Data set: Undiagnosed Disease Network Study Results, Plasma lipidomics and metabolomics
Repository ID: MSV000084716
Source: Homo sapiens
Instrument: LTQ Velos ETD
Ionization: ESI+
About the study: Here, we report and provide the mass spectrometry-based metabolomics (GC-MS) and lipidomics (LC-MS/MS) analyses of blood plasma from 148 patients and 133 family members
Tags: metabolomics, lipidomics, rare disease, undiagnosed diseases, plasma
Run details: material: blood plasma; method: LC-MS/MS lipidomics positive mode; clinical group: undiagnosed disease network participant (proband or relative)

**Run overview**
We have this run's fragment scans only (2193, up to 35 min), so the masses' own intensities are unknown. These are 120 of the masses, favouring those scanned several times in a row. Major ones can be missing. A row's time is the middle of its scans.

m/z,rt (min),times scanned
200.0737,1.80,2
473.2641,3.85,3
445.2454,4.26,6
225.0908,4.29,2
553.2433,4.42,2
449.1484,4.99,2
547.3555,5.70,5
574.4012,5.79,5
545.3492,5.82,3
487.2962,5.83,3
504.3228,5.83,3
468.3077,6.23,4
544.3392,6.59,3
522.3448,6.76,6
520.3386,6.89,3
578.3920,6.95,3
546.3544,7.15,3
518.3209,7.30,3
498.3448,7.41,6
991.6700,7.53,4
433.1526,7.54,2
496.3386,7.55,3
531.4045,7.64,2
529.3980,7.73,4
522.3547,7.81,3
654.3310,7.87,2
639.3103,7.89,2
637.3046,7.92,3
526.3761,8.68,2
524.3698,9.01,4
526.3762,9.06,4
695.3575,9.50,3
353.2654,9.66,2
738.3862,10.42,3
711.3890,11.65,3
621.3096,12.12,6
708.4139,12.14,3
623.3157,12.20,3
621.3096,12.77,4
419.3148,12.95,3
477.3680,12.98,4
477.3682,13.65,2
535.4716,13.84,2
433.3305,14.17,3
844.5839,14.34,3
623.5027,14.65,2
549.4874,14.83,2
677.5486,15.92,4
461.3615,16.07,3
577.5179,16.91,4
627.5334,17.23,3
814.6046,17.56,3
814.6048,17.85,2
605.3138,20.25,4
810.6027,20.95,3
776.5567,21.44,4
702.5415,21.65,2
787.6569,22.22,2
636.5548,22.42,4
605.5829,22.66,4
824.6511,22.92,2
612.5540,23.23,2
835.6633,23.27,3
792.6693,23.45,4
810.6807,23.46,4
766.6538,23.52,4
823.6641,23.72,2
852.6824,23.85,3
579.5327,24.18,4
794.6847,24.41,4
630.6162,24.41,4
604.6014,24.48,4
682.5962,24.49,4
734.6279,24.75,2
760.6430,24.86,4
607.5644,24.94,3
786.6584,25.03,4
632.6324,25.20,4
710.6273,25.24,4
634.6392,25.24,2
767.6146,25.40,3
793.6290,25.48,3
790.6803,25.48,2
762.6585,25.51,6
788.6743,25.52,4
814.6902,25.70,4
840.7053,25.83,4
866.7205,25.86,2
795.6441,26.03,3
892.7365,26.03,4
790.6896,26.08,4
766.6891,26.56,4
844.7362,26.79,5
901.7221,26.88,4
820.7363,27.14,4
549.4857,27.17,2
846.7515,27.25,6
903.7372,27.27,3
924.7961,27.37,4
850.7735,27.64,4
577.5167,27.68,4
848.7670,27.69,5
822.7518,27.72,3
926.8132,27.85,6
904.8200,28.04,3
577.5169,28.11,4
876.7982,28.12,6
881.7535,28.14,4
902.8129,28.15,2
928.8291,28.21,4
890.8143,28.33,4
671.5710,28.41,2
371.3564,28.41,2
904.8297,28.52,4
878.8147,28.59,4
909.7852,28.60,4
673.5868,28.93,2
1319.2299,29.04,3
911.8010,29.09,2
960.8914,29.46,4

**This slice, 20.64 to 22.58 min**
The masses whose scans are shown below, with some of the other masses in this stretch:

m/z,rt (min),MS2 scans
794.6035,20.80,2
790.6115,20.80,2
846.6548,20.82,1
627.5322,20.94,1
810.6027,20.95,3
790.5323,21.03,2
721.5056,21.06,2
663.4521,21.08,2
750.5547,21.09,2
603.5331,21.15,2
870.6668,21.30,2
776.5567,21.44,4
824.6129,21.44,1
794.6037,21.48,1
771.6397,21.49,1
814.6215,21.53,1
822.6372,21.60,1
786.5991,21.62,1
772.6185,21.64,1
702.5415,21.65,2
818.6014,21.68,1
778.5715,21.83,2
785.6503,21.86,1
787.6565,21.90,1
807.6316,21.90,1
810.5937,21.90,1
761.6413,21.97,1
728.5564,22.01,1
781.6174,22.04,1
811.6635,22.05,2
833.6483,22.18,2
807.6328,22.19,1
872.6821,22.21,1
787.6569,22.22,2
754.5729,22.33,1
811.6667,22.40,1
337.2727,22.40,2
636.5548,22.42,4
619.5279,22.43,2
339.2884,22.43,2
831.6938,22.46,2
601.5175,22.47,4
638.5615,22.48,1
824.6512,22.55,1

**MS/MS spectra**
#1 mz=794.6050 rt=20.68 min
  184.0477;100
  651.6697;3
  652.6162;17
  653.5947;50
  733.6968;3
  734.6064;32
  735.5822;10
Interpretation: Ion formula probably C46H85NO7P+. This scan alone may not settle the call.

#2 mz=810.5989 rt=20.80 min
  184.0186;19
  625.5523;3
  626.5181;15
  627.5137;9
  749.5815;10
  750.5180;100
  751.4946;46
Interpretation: The ion is C46H85NO8P+. Class: Glycerophospholipids.
Assigned peaks:
m/z 627.5137 C44H67O2+
m/z 749.5815 C45H82O6P+
m/z 750.5180 C43H75O8P+•

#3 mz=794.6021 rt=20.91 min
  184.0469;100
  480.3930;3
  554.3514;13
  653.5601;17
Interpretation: Ion formula probably C46H85NO7P+.

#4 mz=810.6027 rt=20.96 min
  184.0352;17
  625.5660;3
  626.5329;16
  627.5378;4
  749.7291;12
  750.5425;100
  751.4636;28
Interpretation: A weak lead: PC 38:4, C46H84NO8P, [M+H]+.
Assigned peaks:
m/z 750.5425 C43H77NO7P+

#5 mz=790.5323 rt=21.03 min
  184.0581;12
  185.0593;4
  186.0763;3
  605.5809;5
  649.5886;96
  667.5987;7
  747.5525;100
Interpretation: Ion formula probably C43H78NNaO8P+. This scan alone may not settle the call. Much of the strong signal is not assigned to this ion.

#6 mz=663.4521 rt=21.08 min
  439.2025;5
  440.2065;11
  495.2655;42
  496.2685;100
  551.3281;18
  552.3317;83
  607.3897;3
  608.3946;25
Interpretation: Likely Tris(2,4-di-tert-butylphenyl)phosphate, CC(C)(C)c1ccc(OP(=O)(Oc2ccc(C(C)(C)C)cc2C(C)(C)C)Oc2ccc(C(C)(C)C)cc2C(C)(C)C)c(C(C)(C)C)c1 (C42H63O4P, [M+H]+).

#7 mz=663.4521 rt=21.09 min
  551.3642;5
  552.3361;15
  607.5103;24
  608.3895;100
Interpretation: The ion is C42H64O4P+. This scan alone may not settle the call. Much of the strong signal is not assigned to this ion.

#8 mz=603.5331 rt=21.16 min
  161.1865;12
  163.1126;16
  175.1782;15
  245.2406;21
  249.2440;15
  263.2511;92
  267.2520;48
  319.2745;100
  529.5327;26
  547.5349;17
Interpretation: Ion formula probably C39H71O4+.

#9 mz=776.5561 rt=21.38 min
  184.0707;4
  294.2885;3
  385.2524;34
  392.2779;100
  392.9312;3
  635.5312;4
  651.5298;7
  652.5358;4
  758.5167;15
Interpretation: Ion formula probably C45H79NO7P+. This scan alone may not settle the call.
Assigned peaks:
m/z 385.2524 C28H33O+
m/z 392.2779 C23H38NO4+

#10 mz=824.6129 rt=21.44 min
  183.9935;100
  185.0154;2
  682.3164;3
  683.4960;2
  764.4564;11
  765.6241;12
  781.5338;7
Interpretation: Ion formula probably C47H87NO8P+.

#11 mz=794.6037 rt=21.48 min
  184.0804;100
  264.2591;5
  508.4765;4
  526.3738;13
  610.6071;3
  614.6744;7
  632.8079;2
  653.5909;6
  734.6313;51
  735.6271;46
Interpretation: Ion formula probably C46H85NO7P+. This scan alone may not settle the call.

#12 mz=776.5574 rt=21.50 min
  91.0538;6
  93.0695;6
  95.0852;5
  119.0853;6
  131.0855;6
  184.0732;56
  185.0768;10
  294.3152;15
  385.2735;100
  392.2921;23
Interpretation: The ion is C45H79NO7P+. Class: Glycerophospholipids.
Assigned peaks:
m/z 91.0538 C7H7+
m/z 93.0695 C7H9+
m/z 95.0852 C7H11+
m/z 119.0853 C9H11+
m/z 131.0855 C10H11+
m/z 184.0732 C5H15NO4P+
m/z 294.3152 C20H40N+
m/z 385.2735 C25H37O3+
m/z 392.2921 C20H43NO4P+

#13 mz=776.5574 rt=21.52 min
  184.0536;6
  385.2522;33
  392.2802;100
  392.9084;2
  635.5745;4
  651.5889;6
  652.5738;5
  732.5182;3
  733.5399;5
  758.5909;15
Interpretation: Ion formula probably C45H79NO7P+. This scan alone may not settle the call.
Assigned peaks:
m/z 385.2522 C28H33O+
m/z 392.2802 C23H38NO4+
m/z 635.5745 C44H75O2+

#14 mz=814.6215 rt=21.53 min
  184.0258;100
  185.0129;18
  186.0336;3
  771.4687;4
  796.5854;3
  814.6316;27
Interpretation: Ion formula probably C46H87NO8P+. What was isolated is the M+2 isotope of that ion.

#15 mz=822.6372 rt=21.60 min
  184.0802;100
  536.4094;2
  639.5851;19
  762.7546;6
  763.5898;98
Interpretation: Ion formula probably C48H89NO7P+. This scan alone may not settle the call.
Assigned peaks:
m/z 763.5898 C45H82NO6P+•

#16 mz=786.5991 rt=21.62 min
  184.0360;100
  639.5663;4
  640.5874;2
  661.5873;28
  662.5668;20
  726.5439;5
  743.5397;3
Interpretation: Ion formula probably C44H85NO8P+.
Assigned peaks:
m/z 184.0360 C4H11NO5P+
m/z 661.5873 C39H82O5P+
m/z 726.5439 C41H77NO7P+

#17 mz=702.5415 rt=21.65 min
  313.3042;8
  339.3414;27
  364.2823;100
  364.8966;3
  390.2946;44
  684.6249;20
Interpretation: The ion is C39H77NO7P+. This scan alone may not settle the call.

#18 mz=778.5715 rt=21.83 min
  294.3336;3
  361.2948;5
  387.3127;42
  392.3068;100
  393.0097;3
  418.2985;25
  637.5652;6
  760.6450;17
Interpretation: The ion is C45H81NO7P+. Class: Glycerophospholipids. This scan alone may not settle the call.
Assigned peaks:
m/z 387.3127 C25H41NO2+•
m/z 637.5652 C40H78O3P+

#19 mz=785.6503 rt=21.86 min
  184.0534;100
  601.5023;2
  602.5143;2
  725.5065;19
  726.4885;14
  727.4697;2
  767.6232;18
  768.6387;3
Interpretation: Ion formula probably C45H90N2O6P+. This scan alone may not settle the call.

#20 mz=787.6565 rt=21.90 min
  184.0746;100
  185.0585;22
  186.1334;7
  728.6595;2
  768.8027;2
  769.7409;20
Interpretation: A weak lead: SM 40:2;O2, C45H89N2O6P, [M+H]+. What was isolated is the M+2 isotope of that ion.

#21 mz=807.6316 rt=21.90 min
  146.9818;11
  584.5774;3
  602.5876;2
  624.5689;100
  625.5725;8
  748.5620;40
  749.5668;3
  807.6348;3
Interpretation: A weak lead: SM 40:2;O2, C45H89N2O6P, [M+Na]+.
Assigned peaks:
m/z 146.9818 C2H5NaO4P+
m/z 748.5620 C42H80NNaO6P+
m/z 807.6348 C45H89N2NaO6P+ (precursor)

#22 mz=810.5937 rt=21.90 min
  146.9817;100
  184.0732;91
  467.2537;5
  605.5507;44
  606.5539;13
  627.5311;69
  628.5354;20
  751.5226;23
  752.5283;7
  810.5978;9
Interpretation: Ion formula probably C44H86NNaO8P+. This scan alone may not settle the call.
Assigned peaks:
m/z 146.9817 C2H5NaO4P+
m/z 467.2537 C23H41NaO6P+
m/z 605.5507 C39H73O4+
m/z 751.5226 C41H77NaO8P+
m/z 810.5978 C44H86NNaO8P+ (precursor)

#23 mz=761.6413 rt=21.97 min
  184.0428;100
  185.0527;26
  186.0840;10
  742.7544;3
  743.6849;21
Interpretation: A weak lead: SM 38:1;O2, C43H87N2O6P, [M+H]+. What was isolated is the M+2 isotope of that ion.

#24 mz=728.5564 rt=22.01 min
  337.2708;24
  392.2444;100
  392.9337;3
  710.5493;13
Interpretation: Ion formula probably C41H79NO7P+.

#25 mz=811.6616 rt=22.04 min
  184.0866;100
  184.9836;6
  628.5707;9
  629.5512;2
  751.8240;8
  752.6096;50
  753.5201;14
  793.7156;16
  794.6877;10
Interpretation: Ion formula probably C45H93N2NaO6P+. This scan alone may not settle the call.

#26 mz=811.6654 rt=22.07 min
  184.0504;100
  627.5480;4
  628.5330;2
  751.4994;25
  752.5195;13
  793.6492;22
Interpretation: Ion formula probably C47H92N2O6P+. This scan alone may not settle the call.

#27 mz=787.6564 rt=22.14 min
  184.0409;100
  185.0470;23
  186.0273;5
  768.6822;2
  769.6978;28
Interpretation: Ion formula probably C45H90N2O6P+. What was isolated is the M+2 isotope of that ion.

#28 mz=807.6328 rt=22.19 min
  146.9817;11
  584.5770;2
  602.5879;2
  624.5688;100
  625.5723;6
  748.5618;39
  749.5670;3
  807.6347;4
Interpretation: A weak lead: SM 40:2;O2, C45H89N2O6P, [M+Na]+.
Assigned peaks:
m/z 146.9817 C2H5NaO4P+
m/z 748.5618 C42H80NNaO6P+
m/z 807.6347 C45H89N2NaO6P+ (precursor)

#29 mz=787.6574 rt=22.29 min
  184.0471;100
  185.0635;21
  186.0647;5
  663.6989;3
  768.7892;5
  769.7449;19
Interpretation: Ion formula probably C45H90N2O6P+. What was isolated is the M+2 isotope of that ion.

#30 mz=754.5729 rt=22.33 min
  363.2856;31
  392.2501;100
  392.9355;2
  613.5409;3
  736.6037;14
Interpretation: The ion is C43H81NO7P+. Class: Glycerophospholipids. This scan alone may not settle the call.

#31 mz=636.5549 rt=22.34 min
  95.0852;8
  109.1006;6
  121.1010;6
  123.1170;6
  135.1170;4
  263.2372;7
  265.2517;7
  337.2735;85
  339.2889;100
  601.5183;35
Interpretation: diacylglycerol; DG 18:1_18:2; C39H70O5; [M+NH4]+. Chain lengths come from the fragments; sn-positions and double-bond positions are open.
Assigned peaks:
m/z 95.0852 C7H11+
m/z 109.1006 C8H13+
m/z 121.1010 C9H13+
m/z 123.1170 C9H15+
m/z 135.1170 C10H15+
m/z 263.2372 C18H31O+
m/z 265.2517 C18H33O+
m/z 337.2735 C21H37O3+
m/z 339.2889 C21H39O3+
m/z 601.5183 C39H69O4+

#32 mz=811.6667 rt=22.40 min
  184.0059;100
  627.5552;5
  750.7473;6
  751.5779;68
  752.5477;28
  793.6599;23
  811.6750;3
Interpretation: Ion formula probably C47H92N2O6P+. This scan alone may not settle the call.

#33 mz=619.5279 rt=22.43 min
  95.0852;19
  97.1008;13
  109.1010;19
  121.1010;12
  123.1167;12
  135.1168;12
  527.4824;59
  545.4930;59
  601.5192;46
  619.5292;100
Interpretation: Elutes with scan 31, and together they fit one molecule, C39H70O5, as [M+NH4]+ there and [M+H]+ here. So this ion is probably C39H71O5+.
Assigned peaks:
m/z 95.0852 C7H11+
m/z 97.1008 C7H13+
m/z 109.1010 C8H13+
m/z 121.1010 C9H13+
m/z 123.1167 C9H15+
m/z 135.1168 C10H15+
m/z 527.4824 C36H63O2+
m/z 545.4930 C36H65O3+
m/z 601.5192 C39H69O4+
m/z 619.5292 C39H71O5+ (precursor)

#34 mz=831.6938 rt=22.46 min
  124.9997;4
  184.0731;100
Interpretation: Likely formula C47H95N2O7P ([M+H]+, ion C47H96N2O7P+).
Assigned peaks:
m/z 184.0731 C5H15NO4P+

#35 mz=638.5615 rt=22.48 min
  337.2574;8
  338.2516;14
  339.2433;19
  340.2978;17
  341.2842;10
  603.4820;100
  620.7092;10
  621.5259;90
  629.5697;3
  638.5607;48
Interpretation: Ion formula probably C39H74NO5+. What was isolated is the M+2 isotope of that ion.

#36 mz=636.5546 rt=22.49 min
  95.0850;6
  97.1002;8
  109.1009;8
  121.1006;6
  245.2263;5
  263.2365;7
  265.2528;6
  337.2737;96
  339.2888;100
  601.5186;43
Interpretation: Fragments are those of a diacylglycerol. Mass fits DG 18:1_18:2, C39H70O5, as [M+NH4]+. Chain lengths come from the fragments; sn-positions and double-bond positions are open.
Assigned peaks:
m/z 95.0850 C7H11+
m/z 97.1002 C7H13+
m/z 109.1009 C8H13+
m/z 121.1006 C9H13+
m/z 245.2263 C18H29+
m/z 263.2365 C18H31O+
m/z 265.2528 C18H33O+
m/z 337.2737 C21H37O3+
m/z 339.2888 C21H39O3+
m/z 601.5186 C39H69O4+

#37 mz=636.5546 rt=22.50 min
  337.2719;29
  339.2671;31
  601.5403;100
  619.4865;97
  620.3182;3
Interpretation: Ion formula probably C39H74NO5+.
Assigned peaks:
m/z 337.2719 C21H37O3+
m/z 339.2671 C24H35O+
m/z 601.5403 C39H71NO3+•

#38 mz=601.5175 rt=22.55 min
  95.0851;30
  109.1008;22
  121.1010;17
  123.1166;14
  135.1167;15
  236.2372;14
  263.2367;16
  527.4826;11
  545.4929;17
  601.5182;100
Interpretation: Ion formula probably C39H69O4+.
Assigned peaks:
m/z 95.0851 C7H11+
m/z 109.1008 C8H13+
m/z 121.1010 C9H13+
m/z 123.1166 C9H15+
m/z 135.1167 C10H15+
m/z 263.2367 C18H31O+
m/z 527.4826 C36H63O2+
m/z 545.4929 C36H65O3+
m/z 601.5182 C39H69O4+ (precursor)

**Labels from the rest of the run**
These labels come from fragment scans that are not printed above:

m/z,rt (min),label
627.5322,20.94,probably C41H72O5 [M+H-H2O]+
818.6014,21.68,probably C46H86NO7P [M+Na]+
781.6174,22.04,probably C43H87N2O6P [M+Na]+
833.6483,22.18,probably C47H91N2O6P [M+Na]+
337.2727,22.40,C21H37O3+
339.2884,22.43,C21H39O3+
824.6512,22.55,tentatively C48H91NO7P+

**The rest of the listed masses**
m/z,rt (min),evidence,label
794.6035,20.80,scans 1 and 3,tentatively C46H85NO7P+
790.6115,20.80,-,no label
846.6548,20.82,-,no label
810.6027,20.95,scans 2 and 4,"tentatively PC 38:4, C46H84NO8P [M+H]+"
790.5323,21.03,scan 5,tentatively C43H78NNaO8P+ (the spectrum may be mixed)
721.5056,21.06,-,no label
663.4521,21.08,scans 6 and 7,"likely Tris(2,4-di-tert-butylphenyl)phosphate, C42H63O4P [M+H]+, usually a lab contaminant"
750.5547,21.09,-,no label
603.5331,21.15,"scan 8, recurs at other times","tentatively C39H71O4+ (perhaps background, or a peak's tail)"
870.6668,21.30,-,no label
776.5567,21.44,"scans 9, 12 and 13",tentatively C45H79NO7P+
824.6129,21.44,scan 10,tentatively C47H87NO8P+
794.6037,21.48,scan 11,tentatively C46H85NO7P+
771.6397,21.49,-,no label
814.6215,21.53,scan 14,perhaps an isotope peak of C46H87NO8P+
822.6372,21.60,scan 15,tentatively C48H89NO7P+
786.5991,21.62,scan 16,tentatively C44H85NO8P+
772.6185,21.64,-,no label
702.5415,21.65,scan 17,probably C39H77NO7P+
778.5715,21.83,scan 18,probably C45H81NO7P+
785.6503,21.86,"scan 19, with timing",probably [M+H]+ of the molecule that gives 807.6316 (tentatively SM 40:2;O2)
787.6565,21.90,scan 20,perhaps an isotope peak of C45H90N2O6P+
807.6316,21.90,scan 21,"tentatively SM 40:2;O2, C45H89N2O6P [M+Na]+"
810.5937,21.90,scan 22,tentatively C44H86NNaO8P+
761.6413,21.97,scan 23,perhaps an isotope peak of C43H88N2O6P+
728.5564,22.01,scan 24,tentatively C41H79NO7P+
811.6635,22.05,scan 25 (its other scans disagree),tentatively C45H93N2NaO6P+
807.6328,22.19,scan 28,"tentatively SM 40:2;O2, C45H89N2O6P [M+Na]+"
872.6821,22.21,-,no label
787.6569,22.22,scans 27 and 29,perhaps an isotope peak of C45H90N2O6P+
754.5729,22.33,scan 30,probably C43H81NO7P+
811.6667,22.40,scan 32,tentatively C47H92N2O6P+
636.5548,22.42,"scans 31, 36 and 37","DG 18:1_18:2, C39H70O5 [M+NH4]+"
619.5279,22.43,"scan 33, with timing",probably [M+H]+ of the molecule that gives 636.5548 (DG 18:1_18:2)
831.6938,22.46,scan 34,probably C47H95N2O7P [M+H]+
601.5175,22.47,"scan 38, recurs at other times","tentatively C39H69O4+ (perhaps background, or a peak's tail)"
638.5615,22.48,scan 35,perhaps an isotope peak of C39H74NO5+

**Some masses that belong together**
- At 21.90 min, 2 masses probably come from one molecule, tentatively SM 40:2;O2 (C45H89N2O6P): 807.6316 [M+Na]+ and 785.6503 [M+H]+.
- At 22.42 min, 2 masses probably come from one molecule, DG 18:1_18:2 (C39H70O5): 636.5548 [M+NH4]+ and 619.5279 [M+H]+.